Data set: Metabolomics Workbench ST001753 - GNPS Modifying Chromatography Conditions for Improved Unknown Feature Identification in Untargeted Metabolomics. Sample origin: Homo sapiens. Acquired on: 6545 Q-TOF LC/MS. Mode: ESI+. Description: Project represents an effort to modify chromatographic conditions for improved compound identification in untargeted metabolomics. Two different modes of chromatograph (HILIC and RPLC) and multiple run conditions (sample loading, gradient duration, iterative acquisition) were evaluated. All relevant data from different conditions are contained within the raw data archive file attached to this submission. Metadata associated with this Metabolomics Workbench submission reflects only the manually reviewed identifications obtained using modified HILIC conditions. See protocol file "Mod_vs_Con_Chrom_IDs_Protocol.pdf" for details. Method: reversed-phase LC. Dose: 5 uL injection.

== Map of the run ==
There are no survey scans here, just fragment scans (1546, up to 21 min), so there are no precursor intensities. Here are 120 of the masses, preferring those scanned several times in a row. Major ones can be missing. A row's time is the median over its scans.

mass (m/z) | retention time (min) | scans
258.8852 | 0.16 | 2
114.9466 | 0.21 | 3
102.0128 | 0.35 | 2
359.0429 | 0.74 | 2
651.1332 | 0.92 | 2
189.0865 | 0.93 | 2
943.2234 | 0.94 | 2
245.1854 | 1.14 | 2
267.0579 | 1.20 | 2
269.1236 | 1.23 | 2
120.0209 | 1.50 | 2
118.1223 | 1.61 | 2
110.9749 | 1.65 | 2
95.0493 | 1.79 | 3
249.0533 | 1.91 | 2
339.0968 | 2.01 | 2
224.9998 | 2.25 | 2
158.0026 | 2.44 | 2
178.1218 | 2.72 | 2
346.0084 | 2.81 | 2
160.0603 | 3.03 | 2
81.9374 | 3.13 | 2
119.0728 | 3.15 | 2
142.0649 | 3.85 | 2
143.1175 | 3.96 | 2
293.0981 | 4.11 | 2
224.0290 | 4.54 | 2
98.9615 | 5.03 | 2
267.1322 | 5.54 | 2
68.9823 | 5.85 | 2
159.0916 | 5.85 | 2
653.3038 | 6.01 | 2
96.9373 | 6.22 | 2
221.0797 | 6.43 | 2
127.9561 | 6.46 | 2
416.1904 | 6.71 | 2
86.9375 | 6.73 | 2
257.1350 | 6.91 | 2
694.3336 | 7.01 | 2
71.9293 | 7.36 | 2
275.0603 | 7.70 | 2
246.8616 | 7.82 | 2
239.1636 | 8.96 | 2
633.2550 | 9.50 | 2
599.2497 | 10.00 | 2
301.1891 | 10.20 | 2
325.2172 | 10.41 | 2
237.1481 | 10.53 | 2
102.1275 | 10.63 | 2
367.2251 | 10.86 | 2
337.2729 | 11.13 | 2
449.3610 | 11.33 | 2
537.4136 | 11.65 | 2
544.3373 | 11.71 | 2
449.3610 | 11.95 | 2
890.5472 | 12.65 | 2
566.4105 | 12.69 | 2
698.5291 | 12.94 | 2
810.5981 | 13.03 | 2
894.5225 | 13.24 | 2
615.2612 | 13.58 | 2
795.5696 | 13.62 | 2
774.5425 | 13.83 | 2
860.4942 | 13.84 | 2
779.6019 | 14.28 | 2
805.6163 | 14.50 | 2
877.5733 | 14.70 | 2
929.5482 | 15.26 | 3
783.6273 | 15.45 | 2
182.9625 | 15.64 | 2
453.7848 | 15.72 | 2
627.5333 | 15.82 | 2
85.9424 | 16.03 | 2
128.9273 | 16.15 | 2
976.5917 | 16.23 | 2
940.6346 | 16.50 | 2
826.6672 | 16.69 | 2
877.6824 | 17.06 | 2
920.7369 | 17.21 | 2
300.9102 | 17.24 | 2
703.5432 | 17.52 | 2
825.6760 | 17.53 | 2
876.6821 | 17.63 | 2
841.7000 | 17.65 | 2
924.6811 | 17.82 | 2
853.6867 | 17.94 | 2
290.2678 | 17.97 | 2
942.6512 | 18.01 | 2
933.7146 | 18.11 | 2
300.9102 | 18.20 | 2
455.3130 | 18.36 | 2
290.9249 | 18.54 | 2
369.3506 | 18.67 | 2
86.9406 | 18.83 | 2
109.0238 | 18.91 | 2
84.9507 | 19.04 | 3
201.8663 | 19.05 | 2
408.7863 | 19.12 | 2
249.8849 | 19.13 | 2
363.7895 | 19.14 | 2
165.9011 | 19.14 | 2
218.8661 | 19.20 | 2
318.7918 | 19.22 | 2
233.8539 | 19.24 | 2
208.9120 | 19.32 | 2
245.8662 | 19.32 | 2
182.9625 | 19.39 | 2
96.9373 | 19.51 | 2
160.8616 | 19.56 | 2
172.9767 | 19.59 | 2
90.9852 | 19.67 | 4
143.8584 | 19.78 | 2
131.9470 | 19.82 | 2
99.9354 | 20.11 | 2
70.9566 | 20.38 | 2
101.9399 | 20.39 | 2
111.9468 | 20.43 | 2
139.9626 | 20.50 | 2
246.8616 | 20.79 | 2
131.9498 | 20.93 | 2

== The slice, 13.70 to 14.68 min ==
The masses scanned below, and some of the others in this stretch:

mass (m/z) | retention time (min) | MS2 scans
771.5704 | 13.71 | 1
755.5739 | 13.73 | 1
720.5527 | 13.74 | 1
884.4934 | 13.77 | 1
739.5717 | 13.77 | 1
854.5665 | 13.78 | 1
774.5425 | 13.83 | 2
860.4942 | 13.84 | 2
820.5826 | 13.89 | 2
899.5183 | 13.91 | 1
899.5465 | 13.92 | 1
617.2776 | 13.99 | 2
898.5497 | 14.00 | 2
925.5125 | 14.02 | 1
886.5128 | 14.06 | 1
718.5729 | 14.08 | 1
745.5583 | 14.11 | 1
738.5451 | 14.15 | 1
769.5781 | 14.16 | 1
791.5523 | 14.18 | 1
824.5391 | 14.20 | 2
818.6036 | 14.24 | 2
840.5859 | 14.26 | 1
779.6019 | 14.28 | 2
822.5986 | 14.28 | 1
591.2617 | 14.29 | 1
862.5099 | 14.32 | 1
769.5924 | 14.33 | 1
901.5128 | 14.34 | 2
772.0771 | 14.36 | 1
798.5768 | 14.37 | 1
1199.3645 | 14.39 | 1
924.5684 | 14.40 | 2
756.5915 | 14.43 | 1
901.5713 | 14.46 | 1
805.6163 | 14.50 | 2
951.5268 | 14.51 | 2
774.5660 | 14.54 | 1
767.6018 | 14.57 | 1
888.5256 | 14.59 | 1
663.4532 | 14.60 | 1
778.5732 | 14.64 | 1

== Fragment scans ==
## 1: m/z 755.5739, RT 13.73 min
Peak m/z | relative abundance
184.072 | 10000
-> Probably SM 37:4;O3, C42H79N2O7P, as [M+H]+. Estimated probability 0.74.
Peak assignments: 184.072 = C5H15NO4P+

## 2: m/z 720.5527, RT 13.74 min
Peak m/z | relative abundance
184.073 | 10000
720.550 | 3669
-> Likely formula C39H78NO8P ([M+H]+, ion C39H79NO8P+). Estimated probability 0.93. Class: Glycerophospholipids.

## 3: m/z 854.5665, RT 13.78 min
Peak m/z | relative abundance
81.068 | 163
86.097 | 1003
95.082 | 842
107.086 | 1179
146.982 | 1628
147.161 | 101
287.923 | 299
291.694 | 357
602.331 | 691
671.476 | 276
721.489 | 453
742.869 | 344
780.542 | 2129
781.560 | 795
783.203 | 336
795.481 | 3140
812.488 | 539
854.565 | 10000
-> Best ion formula, uncertain: C48H82NNaO8P+.

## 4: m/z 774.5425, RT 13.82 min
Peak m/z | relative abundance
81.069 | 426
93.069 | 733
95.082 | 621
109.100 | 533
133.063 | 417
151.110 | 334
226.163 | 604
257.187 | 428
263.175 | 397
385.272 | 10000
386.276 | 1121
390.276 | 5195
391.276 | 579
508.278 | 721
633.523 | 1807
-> Likely formula C45H76NO7P ([M+H]+, ion C45H77NO7P+). Estimated probability 0.96. Class: Glycerophospholipids.
Peak assignments: 633.523 = C43H69O3+ | 508.278 = C27H43NO6P+ | 385.272 = C25H37O3+ | 257.187 = C18H25O+ | 133.063 = C9H9O+ | 109.100 = C8H13+ | 93.069 = C7H9+ | 81.069 = C6H9+

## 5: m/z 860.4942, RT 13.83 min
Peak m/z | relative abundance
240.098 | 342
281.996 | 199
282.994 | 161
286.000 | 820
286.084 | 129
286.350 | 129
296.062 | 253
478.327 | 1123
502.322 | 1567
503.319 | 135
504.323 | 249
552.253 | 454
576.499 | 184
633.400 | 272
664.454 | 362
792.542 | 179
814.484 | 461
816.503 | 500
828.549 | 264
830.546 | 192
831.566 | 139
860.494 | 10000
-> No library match. No confident formula. Losses from the precursor: CO2 to 816.503, CH2O2 to 814.484.

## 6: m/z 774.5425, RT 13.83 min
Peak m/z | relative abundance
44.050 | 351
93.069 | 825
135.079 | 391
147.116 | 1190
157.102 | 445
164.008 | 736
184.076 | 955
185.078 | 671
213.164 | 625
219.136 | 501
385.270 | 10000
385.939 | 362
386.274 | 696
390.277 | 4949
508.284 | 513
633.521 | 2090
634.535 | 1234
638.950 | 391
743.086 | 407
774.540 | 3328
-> The ion is C45H77NO7P+. Estimated probability 1.00. Class: Glycerophospholipids.
Peak assignments: 774.540 = precursor | 633.521 = C43H69O3+ | 219.136 = C14H19O2+ | 184.076 = C12H10NO+ | 147.116 = C11H15+ | 93.069 = C7H9+

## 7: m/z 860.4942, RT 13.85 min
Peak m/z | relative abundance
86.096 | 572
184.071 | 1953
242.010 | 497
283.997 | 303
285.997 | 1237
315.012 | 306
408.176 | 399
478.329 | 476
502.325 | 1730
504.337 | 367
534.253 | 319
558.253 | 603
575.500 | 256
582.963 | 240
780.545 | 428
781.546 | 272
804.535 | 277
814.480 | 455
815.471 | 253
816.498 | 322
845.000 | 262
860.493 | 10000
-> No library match. No confident formula. Losses from the precursor: CO2 to 816.498, CH3NO to 815.471, CH2O2 to 814.480. Fragments with one fitting formula: 86.096 C5H12N+.

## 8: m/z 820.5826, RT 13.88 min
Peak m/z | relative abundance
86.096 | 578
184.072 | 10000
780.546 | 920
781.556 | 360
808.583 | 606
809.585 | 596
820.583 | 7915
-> The ion is C47H83NO8P+. Estimated probability 0.91. Class: Glycerophospholipids.
Peak assignments: 820.583 = precursor | 780.546 = C44H79NO8P+ loss of C3H4 | 184.072 = C5H15NO4P+ | 86.096 = C5H12N+

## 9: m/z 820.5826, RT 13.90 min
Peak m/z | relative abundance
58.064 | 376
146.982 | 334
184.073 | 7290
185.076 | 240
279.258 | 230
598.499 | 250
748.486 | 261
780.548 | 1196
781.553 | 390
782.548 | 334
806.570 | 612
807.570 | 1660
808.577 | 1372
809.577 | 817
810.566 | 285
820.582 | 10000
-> Likely formula C47H82NO8P ([M+H]+, ion C47H83NO8P+). Estimated probability 0.75.
Peak assignments: 820.582 = precursor | 807.570 = C46H82NO8P+• | 806.570 = C46H81NO8P+ loss of CH2 | 780.548 = C44H79NO8P+ loss of C3H4 | 184.073 = C5H15NO4P+ | 58.064 = C3H8N+

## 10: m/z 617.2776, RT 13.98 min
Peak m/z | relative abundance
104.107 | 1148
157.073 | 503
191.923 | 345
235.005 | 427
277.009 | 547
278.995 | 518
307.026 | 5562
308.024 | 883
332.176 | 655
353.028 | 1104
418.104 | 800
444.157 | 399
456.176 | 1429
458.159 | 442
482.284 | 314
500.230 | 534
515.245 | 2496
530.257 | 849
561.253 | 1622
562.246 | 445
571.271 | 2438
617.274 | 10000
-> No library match. No confident formula. Losses from the precursor: CH2O2 to 571.271. Fragments with one fitting formula: 104.107 C5H14NO+.

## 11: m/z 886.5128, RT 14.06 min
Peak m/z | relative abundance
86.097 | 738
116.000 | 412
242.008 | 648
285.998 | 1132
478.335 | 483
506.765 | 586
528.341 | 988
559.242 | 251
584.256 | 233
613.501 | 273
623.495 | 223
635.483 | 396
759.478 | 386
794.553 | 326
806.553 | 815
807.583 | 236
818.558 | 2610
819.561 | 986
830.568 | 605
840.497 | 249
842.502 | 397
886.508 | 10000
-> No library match. No confident formula. Losses from the precursor: SO3 to 806.553. Fragments with one fitting formula: 86.097 C5H12N+.

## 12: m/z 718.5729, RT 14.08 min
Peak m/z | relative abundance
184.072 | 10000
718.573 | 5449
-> Lipid: PC O-32:1 (C40H80NO7P, [M+H]+).
Peak assignments: 718.573 = precursor | 184.072 = C5H15NO4P+

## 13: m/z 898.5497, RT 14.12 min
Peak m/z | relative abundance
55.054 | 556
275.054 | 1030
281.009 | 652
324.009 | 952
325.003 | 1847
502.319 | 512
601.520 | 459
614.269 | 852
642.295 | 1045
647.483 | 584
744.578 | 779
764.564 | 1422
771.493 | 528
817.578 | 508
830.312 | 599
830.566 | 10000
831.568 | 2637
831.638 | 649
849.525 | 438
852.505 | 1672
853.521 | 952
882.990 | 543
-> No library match. No confident formula. Losses from the precursor: C2H6O to 852.505. Fragments with one fitting formula: 55.054 C4H7+.

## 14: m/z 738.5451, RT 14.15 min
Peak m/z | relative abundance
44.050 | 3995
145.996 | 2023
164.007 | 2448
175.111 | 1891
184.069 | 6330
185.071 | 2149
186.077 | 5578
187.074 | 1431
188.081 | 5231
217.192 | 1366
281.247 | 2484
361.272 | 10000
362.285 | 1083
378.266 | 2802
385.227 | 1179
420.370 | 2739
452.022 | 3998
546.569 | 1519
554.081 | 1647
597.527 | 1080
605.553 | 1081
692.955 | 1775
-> Best ion formula, uncertain: C42H77NO7P+. Estimated probability 0.60. Class: Glycerophospholipids.
Peak assignments: 361.272 = C23H37O3+ | 281.247 = C18H33O2+ | 217.192 = C16H25+ | 187.074 = C12H11O2+ | 175.111 = C12H15O+ | 44.050 = C2H6N+

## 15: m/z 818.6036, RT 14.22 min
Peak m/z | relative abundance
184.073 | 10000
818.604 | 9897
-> Probably PC O-40:7, C48H84NO7P, as [M+H]+. Estimated probability 0.82.
Peak assignments: 818.604 = precursor | 184.073 = C5H15NO4P+

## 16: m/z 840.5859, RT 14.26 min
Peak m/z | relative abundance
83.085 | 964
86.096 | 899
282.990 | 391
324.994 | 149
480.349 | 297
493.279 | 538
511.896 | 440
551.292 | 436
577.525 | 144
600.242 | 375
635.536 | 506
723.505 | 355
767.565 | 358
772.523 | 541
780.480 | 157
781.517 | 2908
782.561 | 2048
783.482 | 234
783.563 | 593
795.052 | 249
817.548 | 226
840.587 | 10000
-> Appears at about the same time as scan 15, and together they fit one molecule, C48H84NO7P, as [M+H]+ there and [M+Na]+ here. The ion is then C48H84NNaO7P+.
Peak assignments: 840.587 = precursor | 782.561 = C48H79O6P+• | 493.279 = C29H43NaO3P+ | 86.096 = C5H12N+ | 83.085 = C6H11+

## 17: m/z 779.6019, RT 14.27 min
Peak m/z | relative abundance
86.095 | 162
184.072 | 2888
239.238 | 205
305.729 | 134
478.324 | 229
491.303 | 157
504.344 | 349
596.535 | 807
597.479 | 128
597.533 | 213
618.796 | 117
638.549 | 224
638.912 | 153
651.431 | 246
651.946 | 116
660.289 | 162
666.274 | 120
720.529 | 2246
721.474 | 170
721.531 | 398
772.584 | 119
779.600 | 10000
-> Best ion formula, uncertain: C43H85N2NaO6P+. Estimated probability 0.81. Class: Sphingolipids.
Peak assignments: 779.600 = precursor | 720.529 = C40H76NNaO6P+ loss of C3H9N | 504.344 = C26H51NO6P+ | 86.095 = C5H12N+

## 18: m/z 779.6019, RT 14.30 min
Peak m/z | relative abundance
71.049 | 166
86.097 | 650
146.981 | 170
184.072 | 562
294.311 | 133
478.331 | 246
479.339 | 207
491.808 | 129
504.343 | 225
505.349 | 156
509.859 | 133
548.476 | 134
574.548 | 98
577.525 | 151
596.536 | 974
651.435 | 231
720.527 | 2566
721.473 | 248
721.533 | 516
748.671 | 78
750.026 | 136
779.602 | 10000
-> Likely formula C43H85N2O6P ([M+Na]+, ion C43H85N2NaO6P+). Estimated probability 0.77. Class: Sphingolipids.
Peak assignments: 779.602 = precursor | 720.527 = C40H76NNaO6P+ loss of C3H9N | 548.476 = C31H67NO4P+ | 146.981 = C2H5NaO4P+ | 71.049 = C4H7O+

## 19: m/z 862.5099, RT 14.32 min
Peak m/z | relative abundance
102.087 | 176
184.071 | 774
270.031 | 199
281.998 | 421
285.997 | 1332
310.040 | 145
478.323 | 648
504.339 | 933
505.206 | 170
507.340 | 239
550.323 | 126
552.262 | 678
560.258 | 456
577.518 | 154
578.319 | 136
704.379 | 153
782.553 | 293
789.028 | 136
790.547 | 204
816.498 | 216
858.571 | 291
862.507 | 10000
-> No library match. No confident formula. Losses from the precursor: CH2O2 to 816.498.

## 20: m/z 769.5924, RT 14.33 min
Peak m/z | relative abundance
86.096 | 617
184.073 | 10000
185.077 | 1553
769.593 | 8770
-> Probably PC O-36:4, C44H82NO7P, as [M+H]+. The selected precursor is its M+1 isotope peak. Estimated probability 0.80.

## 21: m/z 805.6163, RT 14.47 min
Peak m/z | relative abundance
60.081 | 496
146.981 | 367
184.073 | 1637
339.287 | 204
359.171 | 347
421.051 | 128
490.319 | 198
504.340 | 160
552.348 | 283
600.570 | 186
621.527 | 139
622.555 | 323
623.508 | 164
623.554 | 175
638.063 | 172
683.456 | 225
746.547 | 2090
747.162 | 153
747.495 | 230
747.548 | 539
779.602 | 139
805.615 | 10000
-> Tentatively the lipid SM 40:3;O2 (C45H87N2O6P, [M+Na]+). Estimated probability 0.66.
Peak assignments: 805.615 = precursor | 746.547 = C42H78NNaO6P+ loss of C3H9N | 622.555 = C42H72NO2+ | 146.981 = C2H5NaO4P+ | 60.081 = C3H10N+

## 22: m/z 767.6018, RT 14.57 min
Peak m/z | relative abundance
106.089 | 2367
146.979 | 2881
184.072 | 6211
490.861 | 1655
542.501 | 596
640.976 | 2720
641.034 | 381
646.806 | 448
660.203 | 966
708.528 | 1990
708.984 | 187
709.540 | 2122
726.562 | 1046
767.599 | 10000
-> Best ion formula, uncertain: C42H85N2NaO6P+. Estimated probability 0.79.
Peak assignments: 767.599 = precursor | 708.528 = C39H76NNaO6P+ loss of C3H9N

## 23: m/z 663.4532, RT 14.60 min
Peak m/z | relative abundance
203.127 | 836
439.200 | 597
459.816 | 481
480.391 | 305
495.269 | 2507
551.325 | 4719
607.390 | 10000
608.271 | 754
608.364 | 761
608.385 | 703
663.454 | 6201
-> Formula C42H63O4P, ion [M+H]+. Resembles Tris(2,4-di-tert-butylphenyl)phosphate (CC(C)(C)c1ccc(OP(=O)(Oc2ccc(C(C)(C)C)cc2C(C)(C)C)Oc2ccc(C(C)(C)C)cc2C(C)(C)C)c(C(C)(C)C)c1) but not peak for peak; possibly an isomer. Compound class: Organic acids and derivatives > Organic phosphoric acids and derivatives.
Peak assignments: 663.454 = precursor | 607.390 = C38H56O4P+ loss of C4H8 | 551.325 = C34H48O4P+ | 439.200 = C26H32O4P+

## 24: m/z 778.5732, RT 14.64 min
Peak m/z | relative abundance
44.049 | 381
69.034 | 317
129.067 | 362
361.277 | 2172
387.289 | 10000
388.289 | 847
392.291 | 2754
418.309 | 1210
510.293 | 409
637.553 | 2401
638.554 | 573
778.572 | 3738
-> Tentatively the lipid PE O-40:6 (C45H80NO7P, [M+H]+). Estimated probability 0.53.
Peak assignments: 778.572 = precursor | 637.553 = C43H73O3+ | 510.293 = C27H45NO6P+ | 387.289 = C25H39O3+ | 361.277 = C26H35N+•

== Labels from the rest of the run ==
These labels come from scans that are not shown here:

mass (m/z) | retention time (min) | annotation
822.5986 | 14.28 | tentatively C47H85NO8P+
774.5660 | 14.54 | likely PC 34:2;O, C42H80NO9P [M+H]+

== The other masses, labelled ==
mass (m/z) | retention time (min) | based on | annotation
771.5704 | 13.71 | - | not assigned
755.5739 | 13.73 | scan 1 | likely SM 37:4;O3, C42H79N2O7P [M+H]+
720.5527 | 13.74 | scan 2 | probably C39H78NO8P [M+H]+
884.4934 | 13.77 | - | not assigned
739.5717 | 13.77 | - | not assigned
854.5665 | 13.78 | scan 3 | tentatively C48H82NNaO8P+
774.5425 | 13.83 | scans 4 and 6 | probably C45H76NO7P [M+H]+
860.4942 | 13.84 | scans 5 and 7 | not assigned
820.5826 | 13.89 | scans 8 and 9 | probably C47H82NO8P [M+H]+
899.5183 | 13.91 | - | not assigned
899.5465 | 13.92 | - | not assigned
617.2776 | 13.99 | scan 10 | not assigned
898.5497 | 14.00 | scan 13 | not assigned
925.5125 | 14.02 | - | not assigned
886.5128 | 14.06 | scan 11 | not assigned
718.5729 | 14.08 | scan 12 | PC O-32:1, C40H80NO7P [M+H]+
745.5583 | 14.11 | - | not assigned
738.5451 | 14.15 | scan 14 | tentatively C42H77NO7P+
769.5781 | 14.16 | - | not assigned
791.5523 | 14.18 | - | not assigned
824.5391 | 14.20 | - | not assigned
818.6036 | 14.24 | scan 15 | likely PC O-40:7, C48H84NO7P [M+H]+
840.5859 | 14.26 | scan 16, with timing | probably [M+Na]+ of the molecule that gives 818.6036 (likely PC O-40:7)
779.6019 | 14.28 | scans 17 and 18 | probably C43H85N2O6P [M+Na]+
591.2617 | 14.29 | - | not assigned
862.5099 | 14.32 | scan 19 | not assigned
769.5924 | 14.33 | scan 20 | perhaps an isotope peak of C44H83NO7P+
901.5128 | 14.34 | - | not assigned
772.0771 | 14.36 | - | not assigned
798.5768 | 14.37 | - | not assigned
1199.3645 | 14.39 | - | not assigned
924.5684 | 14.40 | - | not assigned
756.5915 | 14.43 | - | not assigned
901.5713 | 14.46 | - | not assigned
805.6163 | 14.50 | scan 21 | tentatively SM 40:3;O2, C45H87N2O6P [M+Na]+
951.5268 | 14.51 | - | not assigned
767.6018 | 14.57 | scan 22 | tentatively C42H85N2NaO6P+
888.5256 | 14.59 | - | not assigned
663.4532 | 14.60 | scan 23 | tentatively Tris(2,4-di-tert-butylphenyl)phosphate or an isomer, C42H63O4P [M+H]+, usually a lab contaminant
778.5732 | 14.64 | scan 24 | tentatively PE O-40:6, C45H80NO7P [M+H]+

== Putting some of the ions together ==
- At 14.24 min, 2 masses probably come from one molecule, likely PC O-40:7 (C48H84NO7P): 818.6036 [M+H]+ and 840.5859 [M+Na]+.